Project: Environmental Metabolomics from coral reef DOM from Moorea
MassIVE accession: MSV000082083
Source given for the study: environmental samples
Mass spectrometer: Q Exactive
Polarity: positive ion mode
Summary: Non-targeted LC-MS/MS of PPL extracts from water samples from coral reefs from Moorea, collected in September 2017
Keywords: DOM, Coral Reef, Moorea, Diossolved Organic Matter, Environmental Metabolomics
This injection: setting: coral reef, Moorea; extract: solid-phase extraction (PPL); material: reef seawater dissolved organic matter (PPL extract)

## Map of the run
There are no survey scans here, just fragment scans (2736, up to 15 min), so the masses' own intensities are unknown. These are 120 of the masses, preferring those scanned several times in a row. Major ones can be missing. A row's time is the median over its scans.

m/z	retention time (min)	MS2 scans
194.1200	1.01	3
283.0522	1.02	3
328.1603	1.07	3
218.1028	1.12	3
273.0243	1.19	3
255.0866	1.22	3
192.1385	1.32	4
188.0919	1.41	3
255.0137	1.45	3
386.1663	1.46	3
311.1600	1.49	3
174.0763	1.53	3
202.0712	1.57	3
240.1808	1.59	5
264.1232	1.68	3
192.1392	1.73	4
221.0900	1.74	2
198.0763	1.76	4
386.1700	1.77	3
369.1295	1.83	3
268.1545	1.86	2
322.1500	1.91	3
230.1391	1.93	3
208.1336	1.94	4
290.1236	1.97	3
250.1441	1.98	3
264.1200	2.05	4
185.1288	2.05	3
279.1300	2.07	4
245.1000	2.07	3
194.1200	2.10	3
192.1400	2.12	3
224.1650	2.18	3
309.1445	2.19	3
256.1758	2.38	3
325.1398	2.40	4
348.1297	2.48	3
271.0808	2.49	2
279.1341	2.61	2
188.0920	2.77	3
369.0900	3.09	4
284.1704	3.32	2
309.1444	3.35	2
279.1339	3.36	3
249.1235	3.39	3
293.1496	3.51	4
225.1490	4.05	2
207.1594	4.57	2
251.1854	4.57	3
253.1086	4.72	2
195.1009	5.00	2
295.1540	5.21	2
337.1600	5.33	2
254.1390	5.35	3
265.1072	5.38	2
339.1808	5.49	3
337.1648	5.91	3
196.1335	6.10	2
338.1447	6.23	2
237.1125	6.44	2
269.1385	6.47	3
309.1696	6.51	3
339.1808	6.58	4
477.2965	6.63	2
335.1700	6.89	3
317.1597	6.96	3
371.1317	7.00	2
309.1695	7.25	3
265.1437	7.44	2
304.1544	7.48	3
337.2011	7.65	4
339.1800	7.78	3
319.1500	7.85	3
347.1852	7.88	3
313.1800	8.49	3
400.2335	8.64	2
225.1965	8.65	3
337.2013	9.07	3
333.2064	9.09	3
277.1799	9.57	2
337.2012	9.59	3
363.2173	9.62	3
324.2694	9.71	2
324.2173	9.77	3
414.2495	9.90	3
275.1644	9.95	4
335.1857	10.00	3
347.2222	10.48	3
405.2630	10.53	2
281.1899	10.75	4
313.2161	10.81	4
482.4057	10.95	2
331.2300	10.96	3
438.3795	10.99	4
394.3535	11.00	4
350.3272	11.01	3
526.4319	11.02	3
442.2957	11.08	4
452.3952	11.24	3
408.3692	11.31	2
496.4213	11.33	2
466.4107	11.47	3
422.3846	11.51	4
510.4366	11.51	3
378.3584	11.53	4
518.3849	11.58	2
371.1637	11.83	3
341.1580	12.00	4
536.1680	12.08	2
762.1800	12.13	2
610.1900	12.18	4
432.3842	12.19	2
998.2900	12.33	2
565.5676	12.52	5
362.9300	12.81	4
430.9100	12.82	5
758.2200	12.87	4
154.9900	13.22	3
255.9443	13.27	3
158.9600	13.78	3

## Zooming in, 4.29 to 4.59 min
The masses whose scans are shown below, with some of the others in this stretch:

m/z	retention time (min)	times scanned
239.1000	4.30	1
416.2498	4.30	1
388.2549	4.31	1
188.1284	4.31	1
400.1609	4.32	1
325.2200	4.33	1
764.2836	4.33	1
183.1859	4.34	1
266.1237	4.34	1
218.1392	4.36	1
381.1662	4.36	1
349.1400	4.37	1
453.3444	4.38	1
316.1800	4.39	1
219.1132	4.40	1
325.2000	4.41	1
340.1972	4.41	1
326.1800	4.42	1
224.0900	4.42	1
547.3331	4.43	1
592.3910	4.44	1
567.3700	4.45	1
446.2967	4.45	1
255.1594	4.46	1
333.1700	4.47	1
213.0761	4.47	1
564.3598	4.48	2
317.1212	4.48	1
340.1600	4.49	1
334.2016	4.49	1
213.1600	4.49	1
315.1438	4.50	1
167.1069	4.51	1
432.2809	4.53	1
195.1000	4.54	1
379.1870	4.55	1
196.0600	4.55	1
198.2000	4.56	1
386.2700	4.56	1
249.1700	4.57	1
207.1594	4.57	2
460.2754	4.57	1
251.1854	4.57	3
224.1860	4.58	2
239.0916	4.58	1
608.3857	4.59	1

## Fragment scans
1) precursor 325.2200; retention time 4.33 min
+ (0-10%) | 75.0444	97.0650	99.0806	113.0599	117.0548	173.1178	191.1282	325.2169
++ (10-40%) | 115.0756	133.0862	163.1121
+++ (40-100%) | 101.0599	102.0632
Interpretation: By mass alone: 163.1121 C11H15O+, 115.0756 C6H11O2+, 113.0599 C6H9O2+, 101.0599 C5H9O2+, 75.0444 C3H7O2+.

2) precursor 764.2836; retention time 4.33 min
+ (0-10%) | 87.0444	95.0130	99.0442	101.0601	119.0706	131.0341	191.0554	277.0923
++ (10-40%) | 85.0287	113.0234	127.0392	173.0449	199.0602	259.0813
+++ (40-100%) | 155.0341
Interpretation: By mass alone: 173.0449 C7H9O5+, 155.0341 C7H7O4+, 131.0341 C5H7O4+, 127.0392 C6H7O3+, 113.0234 C5H5O3+, 99.0442 C5H7O2+, 85.0287 C4H5O2+.

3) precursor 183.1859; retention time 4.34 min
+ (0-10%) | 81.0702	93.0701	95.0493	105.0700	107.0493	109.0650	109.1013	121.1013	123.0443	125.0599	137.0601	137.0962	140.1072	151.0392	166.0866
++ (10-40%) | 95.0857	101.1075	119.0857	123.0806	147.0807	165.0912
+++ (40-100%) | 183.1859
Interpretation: C11H23N2+; most likely C11H22N2 as [M+H]+. No structure assigned.

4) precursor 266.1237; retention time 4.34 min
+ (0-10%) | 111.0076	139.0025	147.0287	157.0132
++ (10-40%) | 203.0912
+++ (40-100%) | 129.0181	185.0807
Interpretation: Tentatively 2-(2-butoxy-2-oxoethyl)-2-hydroxybutanedioic acid, CCCCOC(=O)CC(O)(CC(=O)O)C(=O)O (C10H16O7, [M+NH4]+). Confidence 0.60.
Possible structures for C10H16O7 [M+NH4]+ (probability):
- 2-(2-butoxy-2-oxoethyl)-2-hydroxybutanedioic acid, CCCCOC(=O)CC(O)(CC(=O)O)C(=O)O 60%
- none of these 40%
Fragment ions:
- 129.0181 C5H5O4+
- 147.0287 C5H7O5+
- 185.0807 C9H13O4+
- 203.0912 C9H15O5+ loss of CH5NO2

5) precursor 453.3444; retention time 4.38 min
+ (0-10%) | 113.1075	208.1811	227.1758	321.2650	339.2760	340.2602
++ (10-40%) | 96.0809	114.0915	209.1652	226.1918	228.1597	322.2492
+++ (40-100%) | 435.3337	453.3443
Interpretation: Ion formula C24H45N4O4+; adduct and structure open. Confidence 0.99. Class: Lactams.
Fragment ions:
- 96.0809 C6H10N+
- 113.1075 C6H13N2+
- 114.0915 C6H12NO+
- 209.1652 C12H21N2O+
- 226.1918 C12H24N3O+
- 227.1758 C12H23N2O2+
- 228.1597 C12H22NO3+
- 322.2492 C18H32N3O2+
- 339.2760 C18H35N4O2+
- 340.2602 C18H34N3O3+
- 435.3337 C24H43N4O3+ loss of H2O
- 453.3443 C24H45N4O4+ precursor

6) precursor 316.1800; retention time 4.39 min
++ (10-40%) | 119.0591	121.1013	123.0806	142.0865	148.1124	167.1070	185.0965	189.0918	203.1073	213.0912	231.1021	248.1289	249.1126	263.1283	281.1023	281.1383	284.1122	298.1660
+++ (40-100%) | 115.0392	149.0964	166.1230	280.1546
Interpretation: By mass alone: 167.1070 C10H15O2+, 166.1230 C10H16NO+, 149.0964 C10H13O+, 148.1124 C10H14N+, 142.0865 C7H12NO2+, 123.0806 C8H11O+, 121.1013 C9H13+, 115.0392 C5H7O3+.

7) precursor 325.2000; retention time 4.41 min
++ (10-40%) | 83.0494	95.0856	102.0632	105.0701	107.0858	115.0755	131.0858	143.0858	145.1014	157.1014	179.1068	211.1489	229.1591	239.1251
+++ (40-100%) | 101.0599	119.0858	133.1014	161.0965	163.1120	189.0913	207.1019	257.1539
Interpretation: By mass alone: 163.1120 C11H15O+, 157.1014 C12H13+, 143.0858 C11H11+, 133.1014 C10H13+, 119.0858 C9H11+, 115.0755 C6H11O2+, 107.0858 C8H11+, 105.0701 C8H9+, 101.0599 C5H9O2+, 95.0856 C7H11+, 83.0494 C5H7O+.

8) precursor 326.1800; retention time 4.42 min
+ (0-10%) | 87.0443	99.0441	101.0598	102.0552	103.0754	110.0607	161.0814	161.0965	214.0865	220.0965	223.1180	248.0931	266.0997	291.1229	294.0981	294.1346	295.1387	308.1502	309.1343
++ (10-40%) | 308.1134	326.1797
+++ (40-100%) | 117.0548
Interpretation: By mass alone: 161.0814 C7H13O4+, 117.0548 C5H9O3+, 103.0754 C5H11O2+, 102.0552 C4H8NO2+, 101.0598 C5H9O2+, 99.0441 C5H7O2+.

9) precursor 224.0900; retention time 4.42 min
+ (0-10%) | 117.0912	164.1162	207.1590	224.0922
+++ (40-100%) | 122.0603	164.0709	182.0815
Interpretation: C11H14NO4+; most likely C11H13NO4 as [M+H]+. No structure assigned. Confidence 0.73.
Fragment ions:
- 122.0603 C7H8NO+
- 164.0709 C9H10NO2+ loss of C2H4O2
- 182.0815 C9H12NO3+ loss of C2H2O
- 224.0922 C11H14NO4+ precursor

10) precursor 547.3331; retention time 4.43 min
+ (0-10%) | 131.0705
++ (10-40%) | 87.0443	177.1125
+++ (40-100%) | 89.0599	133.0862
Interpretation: Likely dodecaethylene glycol, OCCOCCOCCOCCOCCOCCOCCOCCOCCOCCOCCOCCO (C24H50O13, [M+H]+). Confidence 0.84.
Possible structures for C24H50O13 [M+H]+ (probability):
- dodecaethylene glycol, OCCOCCOCCOCCOCCOCCOCCOCCOCCOCCOCCOCCO 84%
- none of these 16%
Fragment ions:
- 87.0443 C4H7O2+
- 89.0599 C4H9O2+
- 133.0862 C6H13O3+
- 177.1125 C8H17O4+

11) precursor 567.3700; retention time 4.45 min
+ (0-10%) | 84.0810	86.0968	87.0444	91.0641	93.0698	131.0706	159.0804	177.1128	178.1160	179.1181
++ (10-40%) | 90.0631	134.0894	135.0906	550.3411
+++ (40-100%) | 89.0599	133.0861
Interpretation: By mass alone: 133.0861 C6H13O3+, 89.0599 C4H9O2+, 87.0444 C4H7O2+. Possible markers: 133.0861 (polyethylene glycol unit), 89.0599 (polyethylene glycol unit).

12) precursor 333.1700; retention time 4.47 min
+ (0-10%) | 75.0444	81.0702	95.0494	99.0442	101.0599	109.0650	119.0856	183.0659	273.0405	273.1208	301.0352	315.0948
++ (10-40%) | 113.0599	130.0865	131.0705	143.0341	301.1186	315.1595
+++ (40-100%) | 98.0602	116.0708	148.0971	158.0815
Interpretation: Neutral losses: H2O to 315.1595. By mass alone: 158.0815 C7H12NO3+, 148.0971 C6H14NO3+, 143.0341 C6H7O4+, 131.0705 C6H11O3+, 130.0865 C6H12NO2+, 119.0856 C9H11+, 116.0708 C5H10NO2+, 113.0599 C6H9O2+, 109.0650 C7H9O+, 101.0599 C5H9O2+, 99.0442 C5H7O2+, 98.0602 C5H8NO+, 95.0494 C6H7O+, 81.0702 C6H9+, 75.0444 C3H7O2+.

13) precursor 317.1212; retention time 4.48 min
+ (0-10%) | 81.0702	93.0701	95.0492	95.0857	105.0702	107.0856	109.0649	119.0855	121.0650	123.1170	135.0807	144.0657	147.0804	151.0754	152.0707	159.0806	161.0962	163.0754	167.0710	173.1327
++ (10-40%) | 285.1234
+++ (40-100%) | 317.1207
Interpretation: By mass alone: 173.1327 C13H17+, 167.0710 C9H11O3+, 152.0707 C8H10NO2+, 144.0657 C6H10NO3+, 135.0807 C9H11O+, 123.1170 C9H15+, 121.0650 C8H9O+, 119.0855 C9H11+, 109.0649 C7H9O+, 107.0856 C8H11+, 105.0702 C8H9+, 95.0857 C7H11+, 95.0492 C6H7O+, 93.0701 C7H9+, 81.0702 C6H9+.

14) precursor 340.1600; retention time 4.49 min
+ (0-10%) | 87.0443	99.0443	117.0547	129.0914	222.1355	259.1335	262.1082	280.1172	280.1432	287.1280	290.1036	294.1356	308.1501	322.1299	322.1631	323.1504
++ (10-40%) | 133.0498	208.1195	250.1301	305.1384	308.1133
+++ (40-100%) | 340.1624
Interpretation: Best ion formula, uncertain: C13H26NO9+. This scan alone may not settle the call.

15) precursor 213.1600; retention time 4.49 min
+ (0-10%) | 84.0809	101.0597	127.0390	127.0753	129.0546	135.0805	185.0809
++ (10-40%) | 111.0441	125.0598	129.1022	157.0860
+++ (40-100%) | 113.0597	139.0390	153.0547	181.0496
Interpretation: Best ion formula, uncertain: C11H21N2O2+. Some main peaks are unassigned, so the spectrum may be mixed.

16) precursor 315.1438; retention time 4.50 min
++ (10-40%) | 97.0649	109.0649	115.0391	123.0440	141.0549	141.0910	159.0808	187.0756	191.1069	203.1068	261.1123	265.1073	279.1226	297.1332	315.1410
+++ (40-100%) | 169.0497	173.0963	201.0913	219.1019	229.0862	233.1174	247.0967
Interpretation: C15H23O7+; most likely C15H22O7 as [M+H]+. No structure assigned. Confidence 0.84.
Fragment ions:
- 97.0649 C6H9O+
- 109.0649 C7H9O+
- 115.0391 C5H7O3+
- 123.0440 C7H7O2+
- 141.0549 C7H9O3+
- 141.0910 C8H13O2+
- 159.0808 C11H11O+
- 169.0497 C8H9O4+
- 173.0963 C12H13O+
- 187.0756 C12H11O2+
- 191.1069 C12H15O2+
- 201.0913 C13H13O2+
- 203.1068 C13H15O2+
- 219.1019 C13H15O3+
- 229.0862 C14H13O3+
- 233.1174 C14H17O3+
- 247.0967 C14H15O4+
- 261.1123 C15H17O4+ loss of 3 H2O
- 265.1073 C14H17O5+
- 279.1226 C15H19O5+ loss of 2 H2O
- 297.1332 C15H21O6+ loss of H2O
- 315.1410 C15H23O7+ precursor

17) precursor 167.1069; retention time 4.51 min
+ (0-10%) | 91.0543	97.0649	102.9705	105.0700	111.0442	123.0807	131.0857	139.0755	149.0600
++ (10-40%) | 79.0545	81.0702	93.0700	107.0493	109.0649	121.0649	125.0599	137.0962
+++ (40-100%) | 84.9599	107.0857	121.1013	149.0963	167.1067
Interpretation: Ion formula C10H15O2+; adduct and structure open. Confidence 1.00.
Fragment ions:
- 79.0545 C6H7+ loss of C4H8O2
- 81.0702 C6H9+ loss of C4H6O2
- 91.0543 C7H7+ loss of C3H8O2
- 93.0700 C7H9+ loss of C3H6O2
- 97.0649 C6H9O+ loss of C4H6O
- 105.0700 C8H9+ loss of C2H6O2
- 107.0493 C7H7O+ loss of C3H8O
- 107.0857 C8H11+ loss of C2H4O2
- 109.0649 C7H9O+ loss of C3H6O
- 111.0442 C6H7O2+ loss of C4H8
- 121.0649 C8H9O+ loss of C2H6O
- 121.1013 C9H13+ loss of CH2O2
- 123.0807 C8H11O+ loss of C2H4O
- 125.0599 C7H9O2+ loss of C3H6
- 137.0962 C9H13O+ loss of CH2O
- 139.0755 C8H11O2+ loss of C2H4
- 149.0963 C10H13O+ loss of H2O
- 167.1067 C10H15O2+ precursor

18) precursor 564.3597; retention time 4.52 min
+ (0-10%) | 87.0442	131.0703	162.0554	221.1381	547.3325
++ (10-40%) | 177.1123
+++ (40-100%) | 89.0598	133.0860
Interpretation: Appears at about the same time as scan 10, and together they fit one molecule, C24H50O13, as [M+H]+ there and [M+NH4]+ here. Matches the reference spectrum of dodecaethylene glycol. Formula C24H50O13, ion [M+NH4]+, structure OCCOCCOCCOCCOCCOCCOCCOCCOCCOCCOCCOCCO.
Fragment ions:
- 87.0442 C4H7O2+
- 89.0598 C4H9O2+
- 131.0703 C6H11O3+
- 133.0860 C6H13O3+
- 177.1123 C8H17O4+
- 221.1381 C10H21O5+
- 547.3325 C24H51O13+ loss of NH3

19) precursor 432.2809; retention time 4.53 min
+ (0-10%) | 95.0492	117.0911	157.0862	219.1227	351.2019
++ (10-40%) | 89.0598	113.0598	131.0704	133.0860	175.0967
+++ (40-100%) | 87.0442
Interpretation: Likely Nonaethylene glycol, OCCOCCOCCOCCOCCOCCOCCOCCOCCO (C18H38O10, [M+NH4]+). Confidence 0.79.
Possible structures for C18H38O10 [M+NH4]+ (probability):
- Nonaethylene glycol, OCCOCCOCCOCCOCCOCCOCCOCCOCCO 79%
- none of these 21%
Fragment ions:
- 87.0442 C4H7O2+
- 89.0598 C4H9O2+
- 113.0598 C6H9O2+
- 131.0704 C6H11O3+
- 133.0860 C6H13O3+
- 157.0862 C8H13O3+
- 175.0967 C8H15O4+
- 351.2019 C16H31O8+

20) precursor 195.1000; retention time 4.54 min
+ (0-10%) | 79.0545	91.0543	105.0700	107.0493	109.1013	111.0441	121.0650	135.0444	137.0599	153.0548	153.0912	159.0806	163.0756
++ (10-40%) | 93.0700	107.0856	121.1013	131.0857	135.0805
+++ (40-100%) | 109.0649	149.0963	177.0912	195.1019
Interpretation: Best ion formula, uncertain: C9H16NaO3+. This spectrum alone may not be enough to confirm it.

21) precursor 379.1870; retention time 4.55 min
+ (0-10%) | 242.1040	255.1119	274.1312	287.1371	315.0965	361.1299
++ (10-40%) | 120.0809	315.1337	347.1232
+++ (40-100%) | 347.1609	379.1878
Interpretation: C19H27N2O6+; most likely C19H26N2O6 as [M+H]+. No structure assigned. Confidence 0.85.
Fragment ions:
- 120.0809 C8H10N+
- 315.1337 C17H19N2O4+
- 347.1609 C18H23N2O5+ loss of CH4O
- 379.1878 C19H27N2O6+ precursor

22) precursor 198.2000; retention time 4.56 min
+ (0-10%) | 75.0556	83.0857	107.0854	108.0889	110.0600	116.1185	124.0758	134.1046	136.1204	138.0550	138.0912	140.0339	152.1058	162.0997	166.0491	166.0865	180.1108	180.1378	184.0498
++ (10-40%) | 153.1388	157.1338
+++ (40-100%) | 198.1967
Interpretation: No confident match or formula.

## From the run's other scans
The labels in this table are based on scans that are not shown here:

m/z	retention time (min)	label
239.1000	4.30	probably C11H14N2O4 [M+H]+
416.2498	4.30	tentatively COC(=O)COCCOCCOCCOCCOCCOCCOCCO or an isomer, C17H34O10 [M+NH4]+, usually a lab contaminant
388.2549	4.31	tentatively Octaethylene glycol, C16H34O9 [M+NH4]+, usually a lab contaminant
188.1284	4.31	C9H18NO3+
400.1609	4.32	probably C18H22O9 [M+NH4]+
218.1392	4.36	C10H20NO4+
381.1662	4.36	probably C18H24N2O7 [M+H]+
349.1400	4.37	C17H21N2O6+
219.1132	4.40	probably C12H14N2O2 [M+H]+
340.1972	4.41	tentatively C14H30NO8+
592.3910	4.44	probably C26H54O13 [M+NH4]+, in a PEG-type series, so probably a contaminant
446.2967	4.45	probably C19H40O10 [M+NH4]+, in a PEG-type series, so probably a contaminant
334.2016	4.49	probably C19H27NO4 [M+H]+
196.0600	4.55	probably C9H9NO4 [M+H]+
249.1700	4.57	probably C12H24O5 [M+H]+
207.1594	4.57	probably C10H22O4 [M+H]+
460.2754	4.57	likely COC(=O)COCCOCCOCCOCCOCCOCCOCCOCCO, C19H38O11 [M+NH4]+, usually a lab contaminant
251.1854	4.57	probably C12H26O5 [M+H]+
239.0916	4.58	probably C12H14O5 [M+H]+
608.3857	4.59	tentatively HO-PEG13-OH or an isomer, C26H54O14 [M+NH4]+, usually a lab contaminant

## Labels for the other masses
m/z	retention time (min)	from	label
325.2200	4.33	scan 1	unassigned
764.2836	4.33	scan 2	unassigned
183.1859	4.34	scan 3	probably C11H22N2 [M+H]+
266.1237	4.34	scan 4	tentatively 2-(2-butoxy-2-oxoethyl)-2-hydroxybutanedioic acid, C10H16O7 [M+NH4]+
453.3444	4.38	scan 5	C24H45N4O4+
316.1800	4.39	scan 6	unassigned
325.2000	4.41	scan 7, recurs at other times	unassigned (perhaps background, or a peak's tail)
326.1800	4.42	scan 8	unassigned
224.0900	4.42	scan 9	probably C11H13NO4 [M+H]+
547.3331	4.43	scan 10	likely dodecaethylene glycol, C24H50O13 [M+H]+, usually a lab contaminant
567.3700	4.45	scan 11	unassigned
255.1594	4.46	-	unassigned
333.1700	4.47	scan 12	unassigned
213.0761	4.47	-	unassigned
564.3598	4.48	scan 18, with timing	probably [M+NH4]+ of the molecule that gives 547.3331 (likely dodecaethylene glycol), usually a lab contaminant
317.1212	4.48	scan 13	unassigned
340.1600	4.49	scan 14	tentatively C13H26NO9+
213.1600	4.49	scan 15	tentatively C11H21N2O2+ (the spectrum may be mixed)
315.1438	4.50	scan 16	probably C15H22O7 [M+H]+
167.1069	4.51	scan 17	C10H15O2+
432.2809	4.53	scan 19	likely Nonaethylene glycol, C18H38O10 [M+NH4]+, usually a lab contaminant
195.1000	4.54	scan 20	tentatively C9H16NaO3+
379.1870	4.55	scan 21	probably C19H26N2O6 [M+H]+
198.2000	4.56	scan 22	unassigned
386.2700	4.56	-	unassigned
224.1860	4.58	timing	probably [M+NH4]+ of the molecule that gives 207.1594 (C10H22O4)

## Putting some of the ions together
- At 4.43 min, 2 masses probably come from one molecule, likely dodecaethylene glycol (C24H50O13), usually a lab contaminant: 547.3331 [M+H]+ and 564.3598 [M+NH4]+.
- At 4.57 min, 2 masses probably come from one molecule, C10H22O4: 207.1594 [M+H]+ and 224.1860 [M+NH4]+.